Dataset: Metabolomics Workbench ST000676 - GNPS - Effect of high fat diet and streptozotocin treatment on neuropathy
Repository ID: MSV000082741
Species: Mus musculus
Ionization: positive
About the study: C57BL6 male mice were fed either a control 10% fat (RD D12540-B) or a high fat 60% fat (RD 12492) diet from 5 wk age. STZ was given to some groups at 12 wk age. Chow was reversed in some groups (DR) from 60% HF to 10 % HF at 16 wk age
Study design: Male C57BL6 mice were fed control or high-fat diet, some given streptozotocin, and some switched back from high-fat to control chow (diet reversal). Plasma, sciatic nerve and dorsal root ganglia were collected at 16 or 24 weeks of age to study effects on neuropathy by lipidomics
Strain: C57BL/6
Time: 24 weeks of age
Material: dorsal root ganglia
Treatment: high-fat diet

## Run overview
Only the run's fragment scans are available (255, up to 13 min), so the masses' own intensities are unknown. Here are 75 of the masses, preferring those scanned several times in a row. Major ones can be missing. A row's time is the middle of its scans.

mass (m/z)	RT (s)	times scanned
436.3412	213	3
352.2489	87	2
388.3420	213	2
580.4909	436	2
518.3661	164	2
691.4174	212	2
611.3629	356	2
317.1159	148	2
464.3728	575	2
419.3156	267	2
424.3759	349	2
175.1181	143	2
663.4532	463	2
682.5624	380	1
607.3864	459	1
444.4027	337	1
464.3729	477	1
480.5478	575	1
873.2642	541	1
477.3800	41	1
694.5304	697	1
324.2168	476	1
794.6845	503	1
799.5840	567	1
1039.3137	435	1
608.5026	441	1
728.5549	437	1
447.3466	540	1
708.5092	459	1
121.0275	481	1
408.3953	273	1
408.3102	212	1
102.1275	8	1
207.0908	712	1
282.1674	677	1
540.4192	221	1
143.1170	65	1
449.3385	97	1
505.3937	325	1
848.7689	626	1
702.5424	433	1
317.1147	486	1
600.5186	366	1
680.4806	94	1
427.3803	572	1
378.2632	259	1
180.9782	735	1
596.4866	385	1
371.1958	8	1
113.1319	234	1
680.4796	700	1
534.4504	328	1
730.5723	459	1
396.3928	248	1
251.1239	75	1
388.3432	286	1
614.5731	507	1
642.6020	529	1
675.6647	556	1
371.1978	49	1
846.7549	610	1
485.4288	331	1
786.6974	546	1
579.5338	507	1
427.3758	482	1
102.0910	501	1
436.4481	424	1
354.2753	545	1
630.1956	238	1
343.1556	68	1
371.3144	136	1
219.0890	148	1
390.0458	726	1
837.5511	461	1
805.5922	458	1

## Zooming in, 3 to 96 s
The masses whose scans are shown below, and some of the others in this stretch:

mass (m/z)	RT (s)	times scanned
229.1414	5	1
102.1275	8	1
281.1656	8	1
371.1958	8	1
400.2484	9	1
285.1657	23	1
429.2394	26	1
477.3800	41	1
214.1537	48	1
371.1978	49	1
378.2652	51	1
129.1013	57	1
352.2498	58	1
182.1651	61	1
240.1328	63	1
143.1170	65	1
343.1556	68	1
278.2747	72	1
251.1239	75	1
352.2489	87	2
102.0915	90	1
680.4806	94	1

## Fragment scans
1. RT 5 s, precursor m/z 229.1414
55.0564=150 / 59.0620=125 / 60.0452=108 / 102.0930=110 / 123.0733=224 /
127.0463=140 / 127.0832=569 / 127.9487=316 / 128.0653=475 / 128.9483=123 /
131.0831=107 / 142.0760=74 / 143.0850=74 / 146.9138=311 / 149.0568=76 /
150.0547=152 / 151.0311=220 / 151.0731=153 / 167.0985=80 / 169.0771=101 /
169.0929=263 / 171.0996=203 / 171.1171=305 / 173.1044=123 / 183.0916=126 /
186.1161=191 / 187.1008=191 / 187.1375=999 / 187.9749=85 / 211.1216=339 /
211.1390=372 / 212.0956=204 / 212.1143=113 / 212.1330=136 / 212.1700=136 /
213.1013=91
Mass differences fit NH3 to 212.1143. Formula: undetermined. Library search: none.

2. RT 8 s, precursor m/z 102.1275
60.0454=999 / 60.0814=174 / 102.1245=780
Mass differences fit C3H6 to 60.0814. Small ions: 60.0814 C3H10N+. Formula: undetermined. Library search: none.

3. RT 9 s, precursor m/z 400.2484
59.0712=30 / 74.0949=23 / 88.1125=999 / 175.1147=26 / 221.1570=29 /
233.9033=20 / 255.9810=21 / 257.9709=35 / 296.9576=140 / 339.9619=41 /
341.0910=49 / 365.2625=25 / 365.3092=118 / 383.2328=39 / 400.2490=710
Best ion formula, uncertain: C22H35NNaO4+. Another ion of the same compound would help confirm this. (p = 0.69).
Assigned peaks: 400.2490: C22H35NNaO4+ precursor; 88.1125: C5H14N+

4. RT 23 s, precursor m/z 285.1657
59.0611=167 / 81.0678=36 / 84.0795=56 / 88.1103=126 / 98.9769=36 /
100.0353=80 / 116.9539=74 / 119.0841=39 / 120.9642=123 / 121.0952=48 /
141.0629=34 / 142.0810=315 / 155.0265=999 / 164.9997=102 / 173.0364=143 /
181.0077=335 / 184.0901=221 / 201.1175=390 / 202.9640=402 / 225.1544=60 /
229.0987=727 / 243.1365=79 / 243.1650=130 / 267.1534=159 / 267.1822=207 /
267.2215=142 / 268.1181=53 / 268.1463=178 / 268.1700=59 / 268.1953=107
Mass differences fit H2O to 267.1534. Small ions: 84.0795 C5H10N+, 59.0611 C2H7N2+. Formula: undetermined. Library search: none.

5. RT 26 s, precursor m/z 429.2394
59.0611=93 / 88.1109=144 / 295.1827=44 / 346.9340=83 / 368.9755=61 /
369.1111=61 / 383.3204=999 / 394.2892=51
Small ions: 88.1109 C5H14N+, 59.0611 C2H7N2+. Formula: undetermined. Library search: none.

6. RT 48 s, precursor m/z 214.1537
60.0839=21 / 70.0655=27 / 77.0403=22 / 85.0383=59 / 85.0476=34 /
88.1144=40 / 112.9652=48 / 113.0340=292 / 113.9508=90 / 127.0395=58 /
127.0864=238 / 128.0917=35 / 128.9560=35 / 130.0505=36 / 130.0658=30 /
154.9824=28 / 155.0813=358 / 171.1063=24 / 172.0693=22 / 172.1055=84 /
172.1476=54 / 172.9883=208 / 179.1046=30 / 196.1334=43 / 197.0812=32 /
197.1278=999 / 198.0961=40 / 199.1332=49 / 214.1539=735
C10H20N3O2+; most likely C10H19N3O2 as [M+H]+. No structure assigned. (p = 0.77).
Assigned peaks: 214.1539: C10H20N3O2+ precursor; 197.1278: C10H17N2O2+ loss of NH3; 155.0813: C7H11N2O2+ loss of C3H9N; 127.0864: C6H11N2O+ loss of C4H9NO; 113.0340: C4H5N2O2+; 85.0383: C3H5N2O+

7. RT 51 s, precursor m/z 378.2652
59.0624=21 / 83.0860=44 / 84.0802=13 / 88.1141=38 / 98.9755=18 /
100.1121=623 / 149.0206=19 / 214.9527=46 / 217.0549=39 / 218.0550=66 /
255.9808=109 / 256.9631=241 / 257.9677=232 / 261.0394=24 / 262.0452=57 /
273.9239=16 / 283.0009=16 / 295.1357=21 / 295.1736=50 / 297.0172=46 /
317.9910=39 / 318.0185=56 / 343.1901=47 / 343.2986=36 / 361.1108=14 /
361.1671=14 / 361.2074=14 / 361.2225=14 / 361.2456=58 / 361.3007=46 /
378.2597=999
C22H36NO4+; most likely C22H35NO4 as [M+H]+. No structure assigned.

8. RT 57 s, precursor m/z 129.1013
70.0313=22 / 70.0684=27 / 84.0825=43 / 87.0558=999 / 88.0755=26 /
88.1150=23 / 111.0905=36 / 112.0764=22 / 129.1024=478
C6H13N2O+; most likely C6H12N2O as [M+H]+. No structure assigned. (p = 0.97).
Assigned peaks: 129.1024: C6H13N2O+ precursor; 87.0558: C3H7N2O+ loss of C3H6

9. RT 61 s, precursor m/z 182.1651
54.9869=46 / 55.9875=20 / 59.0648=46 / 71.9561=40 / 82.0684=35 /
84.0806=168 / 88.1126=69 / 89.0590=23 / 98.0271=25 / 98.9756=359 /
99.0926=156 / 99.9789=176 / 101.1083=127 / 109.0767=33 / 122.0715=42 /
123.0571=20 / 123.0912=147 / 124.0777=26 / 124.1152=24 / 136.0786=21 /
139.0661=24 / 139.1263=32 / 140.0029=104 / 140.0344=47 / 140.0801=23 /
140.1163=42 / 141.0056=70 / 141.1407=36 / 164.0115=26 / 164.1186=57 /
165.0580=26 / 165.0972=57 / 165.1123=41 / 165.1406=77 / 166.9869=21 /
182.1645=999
Best ion formula, uncertain: C10H20N3+. This spectrum alone may not be enough to confirm it.

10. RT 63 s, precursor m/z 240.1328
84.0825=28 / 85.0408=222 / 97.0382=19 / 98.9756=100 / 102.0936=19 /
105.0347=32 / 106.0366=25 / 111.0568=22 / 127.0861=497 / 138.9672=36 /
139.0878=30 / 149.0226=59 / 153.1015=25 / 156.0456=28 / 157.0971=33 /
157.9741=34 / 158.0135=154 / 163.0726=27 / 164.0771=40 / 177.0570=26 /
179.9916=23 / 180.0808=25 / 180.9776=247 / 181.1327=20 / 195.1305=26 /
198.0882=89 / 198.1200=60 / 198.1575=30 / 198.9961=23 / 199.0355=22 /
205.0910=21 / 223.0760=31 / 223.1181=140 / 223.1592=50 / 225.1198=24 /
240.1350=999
Small ions: 85.0408 C3H5N2O+. Formula: undetermined. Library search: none.

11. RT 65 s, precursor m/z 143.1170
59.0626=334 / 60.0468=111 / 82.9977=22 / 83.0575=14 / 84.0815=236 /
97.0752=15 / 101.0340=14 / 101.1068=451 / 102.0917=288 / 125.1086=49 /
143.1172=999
Composition C7H15N2O+; not identified further. (p = 0.97).
Assigned peaks: 143.1172: C7H15N2O+ precursor; 125.1086: C7H13N2+ loss of H2O; 102.0917: C5H12NO+ loss of C2H3N; 101.1068: C5H13N2+ loss of C2H2O; 84.0815: C5H10N+ loss of C2H5NO

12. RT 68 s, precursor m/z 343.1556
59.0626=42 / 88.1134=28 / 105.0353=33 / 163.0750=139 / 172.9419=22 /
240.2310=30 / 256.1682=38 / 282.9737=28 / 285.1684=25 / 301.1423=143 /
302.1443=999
Best ion formula, uncertain: C20H23O5+. Much of the strong signal is not assigned to this ion.

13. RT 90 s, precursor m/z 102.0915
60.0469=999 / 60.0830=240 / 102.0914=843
Best ion formula, uncertain: C5H12NO+.

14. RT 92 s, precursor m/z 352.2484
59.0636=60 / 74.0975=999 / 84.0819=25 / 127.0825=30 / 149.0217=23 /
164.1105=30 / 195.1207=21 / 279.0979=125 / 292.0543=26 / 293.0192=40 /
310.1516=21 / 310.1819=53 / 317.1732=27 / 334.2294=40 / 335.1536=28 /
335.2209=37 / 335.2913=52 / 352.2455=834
Best ion formula, uncertain: C20H34NO4+. This scan alone may not settle the call. (p = 0.86).
Assigned peaks: 352.2455: C20H34NO4+ precursor; 74.0975: C4H12N+

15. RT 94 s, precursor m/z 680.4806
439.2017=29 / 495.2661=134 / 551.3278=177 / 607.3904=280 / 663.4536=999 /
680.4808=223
Likely Tris(2,4-di-tert-butylphenyl)phosphate, CC(C)(C)c1ccc(OP(=O)(Oc2ccc(C(C)(C)C)cc2C(C)(C)C)Oc2ccc(C(C)(C)C)cc2C(C)(C)C)c(C(C)(C)C)c1 or a close isomer (C42H63O4P, [M+NH4]+). (p = 0.78).
Possible structures for C42H63O4P [M+NH4]+ (probability): Tris(2,4-di-tert-butylphenyl)phosphate, CC(C)(C)c1ccc(OP(=O)(Oc2ccc(C(C)(C)C)cc2C(C)(C)C)Oc2ccc(C(C)(C)C)cc2C(C)(C)C)c(C(C)(C)C)c1 (0.36); tris(3,5-ditert-butylphenyl) phosphate, CC(C)(C)c1cc(OP(=O)(Oc2cc(C(C)(C)C)cc(C(C)(C)C)c2)Oc2cc(C(C)(C)C)cc(C(C)(C)C)c2)cc(C(C)(C)C)c1 (0.04); not listed (0.60)
Assigned peaks: 680.4808: C42H67NO4P+ precursor; 663.4536: C42H64O4P+ loss of NH3; 607.3904: C38H56O4P+ loss of C4H11N; 551.3278: C34H48O4P+; 495.2661: C30H40O4P+

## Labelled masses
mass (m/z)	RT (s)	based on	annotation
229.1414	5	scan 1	unknown
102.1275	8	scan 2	unknown
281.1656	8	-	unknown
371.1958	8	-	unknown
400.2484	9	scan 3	tentatively C22H35NNaO4+
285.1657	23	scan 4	unknown
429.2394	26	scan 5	unknown
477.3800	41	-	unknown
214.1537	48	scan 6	probably C10H19N3O2 [M+H]+
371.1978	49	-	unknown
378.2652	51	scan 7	probably C22H35NO4 [M+H]+
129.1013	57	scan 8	probably C6H12N2O [M+H]+
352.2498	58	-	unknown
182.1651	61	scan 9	tentatively C10H20N3+
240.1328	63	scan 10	unknown
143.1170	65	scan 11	C7H15N2O+
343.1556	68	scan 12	tentatively C20H23O5+ (the spectrum may be mixed)
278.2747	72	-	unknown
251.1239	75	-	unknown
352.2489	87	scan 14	tentatively C20H34NO4+
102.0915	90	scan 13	tentatively C5H12NO+
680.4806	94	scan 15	likely Tris(2,4-di-tert-butylphenyl)phosphate or an isomer, C42H63O4P [M+NH4]+, usually a lab contaminant